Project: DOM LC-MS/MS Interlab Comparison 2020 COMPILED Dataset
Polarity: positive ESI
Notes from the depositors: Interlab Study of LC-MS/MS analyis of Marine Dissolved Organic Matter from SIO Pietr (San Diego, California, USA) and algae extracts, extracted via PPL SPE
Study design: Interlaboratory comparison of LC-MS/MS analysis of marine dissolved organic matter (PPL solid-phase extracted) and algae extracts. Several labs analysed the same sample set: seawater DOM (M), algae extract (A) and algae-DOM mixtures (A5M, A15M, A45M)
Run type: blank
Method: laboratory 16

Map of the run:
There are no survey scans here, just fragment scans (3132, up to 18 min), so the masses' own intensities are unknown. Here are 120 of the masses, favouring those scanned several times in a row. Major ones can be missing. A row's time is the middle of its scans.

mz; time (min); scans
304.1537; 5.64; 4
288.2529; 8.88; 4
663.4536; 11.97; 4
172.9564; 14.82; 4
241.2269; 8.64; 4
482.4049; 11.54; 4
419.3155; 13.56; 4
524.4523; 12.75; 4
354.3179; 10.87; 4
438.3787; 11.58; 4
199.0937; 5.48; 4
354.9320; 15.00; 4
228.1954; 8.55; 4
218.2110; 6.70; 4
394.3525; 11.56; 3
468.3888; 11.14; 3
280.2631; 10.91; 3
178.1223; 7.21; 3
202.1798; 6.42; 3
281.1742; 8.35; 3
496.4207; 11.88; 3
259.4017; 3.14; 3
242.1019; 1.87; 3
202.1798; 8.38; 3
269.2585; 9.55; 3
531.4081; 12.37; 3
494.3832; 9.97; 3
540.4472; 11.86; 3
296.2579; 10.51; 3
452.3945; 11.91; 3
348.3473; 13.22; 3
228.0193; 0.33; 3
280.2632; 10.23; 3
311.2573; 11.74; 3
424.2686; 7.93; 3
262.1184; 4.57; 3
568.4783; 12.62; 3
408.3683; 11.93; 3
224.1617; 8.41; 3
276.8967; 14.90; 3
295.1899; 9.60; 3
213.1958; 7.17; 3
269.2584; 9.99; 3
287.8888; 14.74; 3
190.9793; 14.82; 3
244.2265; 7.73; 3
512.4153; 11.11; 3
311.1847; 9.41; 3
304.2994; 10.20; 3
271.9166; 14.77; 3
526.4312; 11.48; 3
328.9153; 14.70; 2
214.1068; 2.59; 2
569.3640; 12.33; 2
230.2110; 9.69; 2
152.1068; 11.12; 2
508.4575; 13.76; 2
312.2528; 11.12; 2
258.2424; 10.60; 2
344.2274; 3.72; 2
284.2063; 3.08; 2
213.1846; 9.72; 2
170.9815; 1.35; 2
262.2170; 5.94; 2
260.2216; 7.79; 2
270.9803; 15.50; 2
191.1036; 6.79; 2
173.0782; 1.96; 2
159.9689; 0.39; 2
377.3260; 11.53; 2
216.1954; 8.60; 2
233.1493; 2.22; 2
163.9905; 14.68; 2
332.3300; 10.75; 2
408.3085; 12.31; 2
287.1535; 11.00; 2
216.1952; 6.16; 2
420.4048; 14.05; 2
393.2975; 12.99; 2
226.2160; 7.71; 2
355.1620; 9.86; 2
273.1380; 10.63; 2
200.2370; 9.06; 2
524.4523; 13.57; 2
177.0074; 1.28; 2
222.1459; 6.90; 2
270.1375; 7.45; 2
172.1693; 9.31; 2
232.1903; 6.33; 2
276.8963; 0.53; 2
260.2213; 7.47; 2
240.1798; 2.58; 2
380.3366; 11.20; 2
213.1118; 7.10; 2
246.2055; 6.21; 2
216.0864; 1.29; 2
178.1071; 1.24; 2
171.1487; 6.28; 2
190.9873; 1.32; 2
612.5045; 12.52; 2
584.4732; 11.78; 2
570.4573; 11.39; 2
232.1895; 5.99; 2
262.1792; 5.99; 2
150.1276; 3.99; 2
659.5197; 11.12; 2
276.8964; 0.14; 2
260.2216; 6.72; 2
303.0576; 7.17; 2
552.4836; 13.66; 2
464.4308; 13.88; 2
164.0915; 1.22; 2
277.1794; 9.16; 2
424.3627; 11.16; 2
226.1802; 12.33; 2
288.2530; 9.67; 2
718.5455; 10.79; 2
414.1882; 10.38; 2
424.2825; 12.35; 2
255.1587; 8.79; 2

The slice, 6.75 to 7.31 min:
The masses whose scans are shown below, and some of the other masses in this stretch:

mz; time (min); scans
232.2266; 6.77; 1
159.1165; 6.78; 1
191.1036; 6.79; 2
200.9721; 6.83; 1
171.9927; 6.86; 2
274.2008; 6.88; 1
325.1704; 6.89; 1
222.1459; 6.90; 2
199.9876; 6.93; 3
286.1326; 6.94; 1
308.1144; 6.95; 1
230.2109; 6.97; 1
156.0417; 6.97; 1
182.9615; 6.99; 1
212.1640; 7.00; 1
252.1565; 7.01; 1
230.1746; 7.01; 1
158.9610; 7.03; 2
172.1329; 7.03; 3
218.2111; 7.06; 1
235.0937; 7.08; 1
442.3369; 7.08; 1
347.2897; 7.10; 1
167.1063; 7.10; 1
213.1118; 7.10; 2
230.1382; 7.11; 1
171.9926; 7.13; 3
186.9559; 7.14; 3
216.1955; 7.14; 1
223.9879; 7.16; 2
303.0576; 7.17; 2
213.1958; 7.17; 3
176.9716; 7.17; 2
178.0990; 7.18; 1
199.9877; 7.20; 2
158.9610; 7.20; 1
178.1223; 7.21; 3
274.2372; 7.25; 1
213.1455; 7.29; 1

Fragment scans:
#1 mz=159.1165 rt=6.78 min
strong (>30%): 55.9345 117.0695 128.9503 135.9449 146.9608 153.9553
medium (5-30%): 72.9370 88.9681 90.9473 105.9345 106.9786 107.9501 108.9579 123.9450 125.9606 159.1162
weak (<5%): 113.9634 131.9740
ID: Likely inorganic or metal-containing ion. (p = 0.80)

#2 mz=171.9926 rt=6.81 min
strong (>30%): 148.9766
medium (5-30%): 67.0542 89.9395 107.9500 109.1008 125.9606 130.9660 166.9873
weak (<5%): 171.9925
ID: Likely inorganic or metal-containing ion. (p = 0.80)

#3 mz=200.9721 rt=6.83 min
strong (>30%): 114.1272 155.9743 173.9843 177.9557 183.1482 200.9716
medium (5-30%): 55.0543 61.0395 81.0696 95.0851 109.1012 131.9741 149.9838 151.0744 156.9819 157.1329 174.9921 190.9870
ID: Likely inorganic or metal-containing ion. This scan alone may not settle the call. (p = 0.78)

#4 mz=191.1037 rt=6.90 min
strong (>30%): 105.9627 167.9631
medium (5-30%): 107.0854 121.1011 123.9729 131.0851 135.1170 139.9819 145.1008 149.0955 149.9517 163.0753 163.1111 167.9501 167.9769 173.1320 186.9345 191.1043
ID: Composition C10H16NaO2+; not identified further. This ion alone may not settle the call. Much of the strong signal is not assigned to this ion.

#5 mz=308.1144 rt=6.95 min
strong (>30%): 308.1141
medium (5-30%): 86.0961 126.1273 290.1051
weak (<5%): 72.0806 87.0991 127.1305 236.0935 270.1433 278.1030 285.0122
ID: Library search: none. Candidate ion formulas, none certain: C15H19ClN3O2+ 0.13; C12H22NO6S+ 0.09. Neutral losses: CH2O to 278.1030.

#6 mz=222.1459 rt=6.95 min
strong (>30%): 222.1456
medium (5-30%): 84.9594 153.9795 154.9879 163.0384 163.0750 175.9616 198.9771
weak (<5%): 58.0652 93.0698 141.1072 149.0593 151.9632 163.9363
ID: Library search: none. No confident formula.

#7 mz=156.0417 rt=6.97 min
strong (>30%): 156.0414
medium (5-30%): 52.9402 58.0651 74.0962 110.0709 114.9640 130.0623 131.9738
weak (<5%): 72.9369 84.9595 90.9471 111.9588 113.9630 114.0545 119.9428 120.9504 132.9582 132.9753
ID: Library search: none. No confident formula. Neutral losses: H3PO4 to 58.0651.

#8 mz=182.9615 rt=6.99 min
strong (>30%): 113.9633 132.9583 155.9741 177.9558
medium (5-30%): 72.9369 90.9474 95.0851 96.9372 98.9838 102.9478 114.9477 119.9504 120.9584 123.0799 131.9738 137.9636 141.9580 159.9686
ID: Likely inorganic or metal-containing ion. (p = 0.80)

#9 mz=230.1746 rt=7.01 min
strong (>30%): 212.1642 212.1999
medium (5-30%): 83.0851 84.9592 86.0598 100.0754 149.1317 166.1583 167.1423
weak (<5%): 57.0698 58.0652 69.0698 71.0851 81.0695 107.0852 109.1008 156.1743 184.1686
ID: Likely formula C12H23NO3 ([M+H]+, ion C12H24NO3+). (p = 0.84).
Peaks: 57.0698: C4H9+; 58.0652: C3H8N+; 69.0698: C5H9+; 81.0695: C6H9+; 83.0851: C6H11+; 86.0598: C4H8NO+; 100.0754: C5H10NO+; 107.0852: C8H11+; 149.1317: C11H17+; 156.1743: C10H22N+ (loss of C2H2O3); 166.1583: C11H20N+ (loss of CH2O2 + H2O); 167.1423: C11H19O+ (loss of CH5NO2); 184.1686: C11H22NO+ (loss of CH2O2); 212.1642: C12H22NO2+ (loss of H2O)

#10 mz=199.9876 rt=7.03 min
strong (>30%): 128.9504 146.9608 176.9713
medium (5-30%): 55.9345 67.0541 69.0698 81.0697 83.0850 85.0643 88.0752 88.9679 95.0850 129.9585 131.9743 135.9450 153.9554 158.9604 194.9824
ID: Likely inorganic or metal-containing ion. (p = 0.80)

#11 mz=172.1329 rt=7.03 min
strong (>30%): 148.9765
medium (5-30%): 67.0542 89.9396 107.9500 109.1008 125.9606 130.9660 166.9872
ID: Likely formula C9H14O2 ([M+NH4]+, ion C9H18NO2+). Much of the strong signal is not assigned to this ion.

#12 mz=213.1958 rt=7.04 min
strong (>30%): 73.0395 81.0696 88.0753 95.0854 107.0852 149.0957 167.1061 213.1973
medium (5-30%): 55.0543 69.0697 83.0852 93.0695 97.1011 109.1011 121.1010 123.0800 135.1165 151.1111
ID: Likely formula C12H24N2O ([M+H]+, ion C12H25N2O+). This scan alone may not settle the call. (p = 0.79).
Peaks: 55.0543: C4H7+; 69.0697: C5H9+; 73.0395: C2H5N2O+; 81.0696: C6H9+; 83.0852: C6H11+; 88.0753: C4H10NO+; 93.0695: C7H9+; 95.0854: C7H11+; 97.1011: C7H13+; 107.0852: C8H11+; 109.1011: C8H13+; 121.1010: C9H13+; 135.1165: C10H15+; 213.1973: C12H25N2O+ precursor

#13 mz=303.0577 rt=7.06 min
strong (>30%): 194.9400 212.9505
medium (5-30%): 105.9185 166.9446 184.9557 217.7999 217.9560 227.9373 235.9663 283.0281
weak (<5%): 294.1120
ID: Likely inorganic or metal-containing ion. (p = 0.80)

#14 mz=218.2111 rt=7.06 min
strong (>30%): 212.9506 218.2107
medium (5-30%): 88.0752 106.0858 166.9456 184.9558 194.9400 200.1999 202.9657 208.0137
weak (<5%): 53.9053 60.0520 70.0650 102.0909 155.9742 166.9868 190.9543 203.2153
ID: Composition C12H28NO2+; not identified further. Much of the strong signal is not assigned to this ion.

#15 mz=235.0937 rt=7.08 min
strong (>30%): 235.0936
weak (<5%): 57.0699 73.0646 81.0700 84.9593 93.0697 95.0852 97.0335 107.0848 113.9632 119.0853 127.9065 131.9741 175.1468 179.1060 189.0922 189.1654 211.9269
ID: Likely formula C11H16O4 ([M+Na]+, ion C11H16NaO4+). This ion alone may not settle the call. (p = 0.85).
Peaks: 57.0699: C4H9+; 73.0646: C4H9O+; 81.0700: C6H9+; 93.0697: C7H9+; 95.0852: C7H11+; 107.0848: C8H11+; 119.0853: C9H11+; 235.0936: C11H16NaO4+ precursor

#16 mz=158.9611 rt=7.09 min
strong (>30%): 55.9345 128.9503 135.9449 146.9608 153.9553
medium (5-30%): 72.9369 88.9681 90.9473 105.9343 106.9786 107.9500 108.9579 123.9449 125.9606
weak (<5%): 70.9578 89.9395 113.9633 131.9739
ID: Likely inorganic or metal-containing ion. (p = 0.80)

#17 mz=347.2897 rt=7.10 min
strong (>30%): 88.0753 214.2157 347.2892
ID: Ion formula probably C18H39N2O4+. (p = 0.81).
Peaks: 88.0753: C4H10NO+; 214.2157: C13H28NO+; 347.2892: C18H39N2O4+ precursor

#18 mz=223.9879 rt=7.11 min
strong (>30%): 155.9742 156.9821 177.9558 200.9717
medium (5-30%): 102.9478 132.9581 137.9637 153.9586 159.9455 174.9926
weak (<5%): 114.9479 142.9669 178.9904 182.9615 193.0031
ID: Likely inorganic or metal-containing ion. (p = 0.80)

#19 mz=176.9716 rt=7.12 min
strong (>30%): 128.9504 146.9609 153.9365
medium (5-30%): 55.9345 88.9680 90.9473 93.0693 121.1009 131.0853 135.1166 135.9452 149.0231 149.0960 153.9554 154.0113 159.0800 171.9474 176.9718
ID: Likely inorganic or metal-containing ion. (p = 0.80)

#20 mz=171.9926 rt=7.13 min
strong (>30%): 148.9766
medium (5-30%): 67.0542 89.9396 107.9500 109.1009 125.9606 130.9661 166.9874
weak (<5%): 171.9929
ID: Likely inorganic or metal-containing ion. (p = 0.80)

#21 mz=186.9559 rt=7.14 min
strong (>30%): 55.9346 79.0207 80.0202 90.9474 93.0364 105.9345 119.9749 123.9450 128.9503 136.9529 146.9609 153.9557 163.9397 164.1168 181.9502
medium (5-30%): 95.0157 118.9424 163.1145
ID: Likely inorganic or metal-containing ion. (p = 0.80)

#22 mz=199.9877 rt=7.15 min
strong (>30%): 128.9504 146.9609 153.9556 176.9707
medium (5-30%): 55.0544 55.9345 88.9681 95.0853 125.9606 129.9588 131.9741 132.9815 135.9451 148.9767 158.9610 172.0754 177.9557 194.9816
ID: Likely inorganic or metal-containing ion. (p = 0.80)

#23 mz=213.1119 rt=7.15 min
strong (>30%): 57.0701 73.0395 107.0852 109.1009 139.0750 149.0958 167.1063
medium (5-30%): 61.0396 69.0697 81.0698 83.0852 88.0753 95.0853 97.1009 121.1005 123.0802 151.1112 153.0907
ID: Appears at about the same time as scan 15, and the two masses fit one molecule, C11H16O4, as [M+Na]+ there and [M+H]+ here. So this ion is probably C11H17O4+.
Peaks: 57.0701: C4H9+; 69.0697: C5H9+; 81.0698: C6H9+; 83.0852: C6H11+; 95.0853: C7H11+; 97.1009: C7H13+; 107.0852: C8H11+; 109.1009: C8H13+; 121.1005: C9H13+ (loss of C2H4O4); 123.0802: C8H11O+ (loss of C3H6O3); 139.0750: C8H11O2+ (loss of C3H6O2); 149.0958: C10H13O+ (loss of CH2O2 + H2O); 151.1112: C10H15O+ (loss of CH2O3); 153.0907: C9H13O2+ (loss of C2H4O2); 167.1063: C10H15O2+ (loss of CH2O2)

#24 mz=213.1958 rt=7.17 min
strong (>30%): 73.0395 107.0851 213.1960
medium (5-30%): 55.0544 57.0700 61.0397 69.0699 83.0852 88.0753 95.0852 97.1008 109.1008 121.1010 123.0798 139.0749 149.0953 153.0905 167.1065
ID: Likely formula C12H24N2O ([M+H]+, ion C12H25N2O+). This scan alone may not settle the call. (p = 0.79).
Peaks: 55.0544: C4H7+; 57.0700: C4H9+; 69.0699: C5H9+; 73.0395: C2H5N2O+; 83.0852: C6H11+; 88.0753: C4H10NO+; 95.0852: C7H11+; 97.1008: C7H13+; 107.0851: C8H11+; 109.1008: C8H13+; 121.1010: C9H13+; 213.1960: C12H25N2O+ precursor

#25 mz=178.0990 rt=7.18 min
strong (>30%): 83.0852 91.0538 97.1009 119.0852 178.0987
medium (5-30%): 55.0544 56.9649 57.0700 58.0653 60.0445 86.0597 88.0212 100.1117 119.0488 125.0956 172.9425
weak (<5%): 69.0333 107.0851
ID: Composition C8H17ClNO+; not identified further. This scan alone may not settle the call.

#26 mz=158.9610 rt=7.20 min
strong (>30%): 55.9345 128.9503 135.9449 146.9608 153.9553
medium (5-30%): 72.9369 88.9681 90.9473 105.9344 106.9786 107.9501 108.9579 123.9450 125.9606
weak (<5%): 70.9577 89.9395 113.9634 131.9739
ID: Likely inorganic or metal-containing ion. (p = 0.80)

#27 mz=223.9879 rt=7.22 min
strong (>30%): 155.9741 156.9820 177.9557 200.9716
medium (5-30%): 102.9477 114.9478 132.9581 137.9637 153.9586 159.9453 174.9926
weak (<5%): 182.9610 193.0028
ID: Likely inorganic or metal-containing ion. (p = 0.80)

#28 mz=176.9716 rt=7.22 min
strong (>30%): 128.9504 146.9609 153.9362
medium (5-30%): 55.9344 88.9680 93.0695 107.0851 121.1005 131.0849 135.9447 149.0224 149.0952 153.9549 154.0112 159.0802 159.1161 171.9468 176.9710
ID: Likely inorganic or metal-containing ion. (p = 0.80)

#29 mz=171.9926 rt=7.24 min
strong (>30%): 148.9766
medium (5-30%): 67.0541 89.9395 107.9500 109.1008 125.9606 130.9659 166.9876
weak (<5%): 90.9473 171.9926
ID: Likely inorganic or metal-containing ion. (p = 0.80)

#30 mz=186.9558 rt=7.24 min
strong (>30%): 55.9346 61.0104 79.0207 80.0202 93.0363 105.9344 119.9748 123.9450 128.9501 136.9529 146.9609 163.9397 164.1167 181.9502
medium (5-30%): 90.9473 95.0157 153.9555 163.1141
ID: Likely inorganic or metal-containing ion. (p = 0.80)

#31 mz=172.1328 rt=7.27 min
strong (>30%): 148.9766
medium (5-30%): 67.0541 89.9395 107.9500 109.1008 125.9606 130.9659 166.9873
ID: Likely formula C9H14O2 ([M+NH4]+, ion C9H18NO2+). Much of the strong signal is not assigned to this ion.

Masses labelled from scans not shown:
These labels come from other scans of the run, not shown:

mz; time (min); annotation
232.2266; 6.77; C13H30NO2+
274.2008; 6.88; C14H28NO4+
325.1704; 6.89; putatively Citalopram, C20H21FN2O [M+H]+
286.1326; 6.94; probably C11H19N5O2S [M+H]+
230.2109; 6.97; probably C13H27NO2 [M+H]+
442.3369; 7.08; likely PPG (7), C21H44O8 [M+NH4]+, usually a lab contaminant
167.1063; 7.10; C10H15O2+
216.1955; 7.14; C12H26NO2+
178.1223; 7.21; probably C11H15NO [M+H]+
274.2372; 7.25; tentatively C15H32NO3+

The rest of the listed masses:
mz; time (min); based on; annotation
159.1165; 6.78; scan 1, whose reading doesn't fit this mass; no label
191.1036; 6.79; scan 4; probably C10H16NaO2+ (the spectrum may be mixed)
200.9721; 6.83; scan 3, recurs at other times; probably an inorganic or metal-containing ion (perhaps background, or a peak's tail)
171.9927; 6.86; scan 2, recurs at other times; probably an inorganic or metal-containing ion (perhaps background, or a peak's tail)
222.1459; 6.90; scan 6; no label
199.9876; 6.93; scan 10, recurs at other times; probably an inorganic or metal-containing ion (perhaps background, or a peak's tail)
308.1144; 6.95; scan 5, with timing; probably [M+Na]+ of the molecule that gives 286.1326 (C11H19N5O2S)
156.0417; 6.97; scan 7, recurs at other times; no label (perhaps background, or a peak's tail)
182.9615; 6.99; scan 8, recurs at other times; probably an inorganic or metal-containing ion (perhaps background, or a peak's tail)
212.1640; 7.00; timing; probably [M+H-H2O]+ of the molecule that gives 230.1746 (C12H23NO3)
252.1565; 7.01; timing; probably [M+Na]+ of the molecule that gives 230.1746 (C12H23NO3)
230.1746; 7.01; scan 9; probably C12H23NO3 [M+H]+
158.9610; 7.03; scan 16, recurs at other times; probably an inorganic or metal-containing ion (perhaps background, or a peak's tail)
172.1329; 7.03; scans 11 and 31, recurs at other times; probably C9H14O2 [M+NH4]+ (the spectrum may be mixed) (perhaps background, or a peak's tail)
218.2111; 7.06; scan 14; probably C12H28NO2+ (the spectrum may be mixed)
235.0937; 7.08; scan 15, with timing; probably [M+Na]+ of the molecule that gives 213.1118 (C11H16O4)
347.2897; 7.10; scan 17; tentatively C18H39N2O4+
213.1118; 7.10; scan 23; probably C11H16O4 [M+H]+
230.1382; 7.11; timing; probably [M+NH4]+ of the molecule that gives 213.1118 (C11H16O4)
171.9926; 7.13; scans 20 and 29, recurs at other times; probably an inorganic or metal-containing ion (perhaps background, or a peak's tail)
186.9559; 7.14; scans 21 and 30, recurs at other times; probably an inorganic or metal-containing ion (perhaps background, or a peak's tail)
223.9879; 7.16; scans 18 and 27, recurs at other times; probably an inorganic or metal-containing ion (perhaps background, or a peak's tail)
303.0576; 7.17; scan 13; probably an inorganic or metal-containing ion
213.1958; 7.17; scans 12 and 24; probably C12H24N2O [M+H]+
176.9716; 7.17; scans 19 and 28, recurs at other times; probably an inorganic or metal-containing ion (perhaps background, or a peak's tail)
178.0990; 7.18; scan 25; probably C8H17ClNO+
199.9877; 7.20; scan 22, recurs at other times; probably an inorganic or metal-containing ion (perhaps background, or a peak's tail)
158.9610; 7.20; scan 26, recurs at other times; probably an inorganic or metal-containing ion (perhaps background, or a peak's tail)
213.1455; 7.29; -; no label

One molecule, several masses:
- At 6.94 min, 2 masses probably come from one molecule, C11H19N5O2S: 286.1326 [M+H]+ and 308.1144 [M+Na]+.
- At 7.01 min, 3 masses probably come from one molecule, C12H23NO3: 230.1746 [M+H]+, 252.1565 [M+Na]+ and 212.1640 [M+H-H2O]+.
- At 7.10 min, 3 masses probably come from one molecule, C11H16O4: 213.1118 [M+H]+, 235.0937 [M+Na]+ and 230.1382 [M+NH4]+.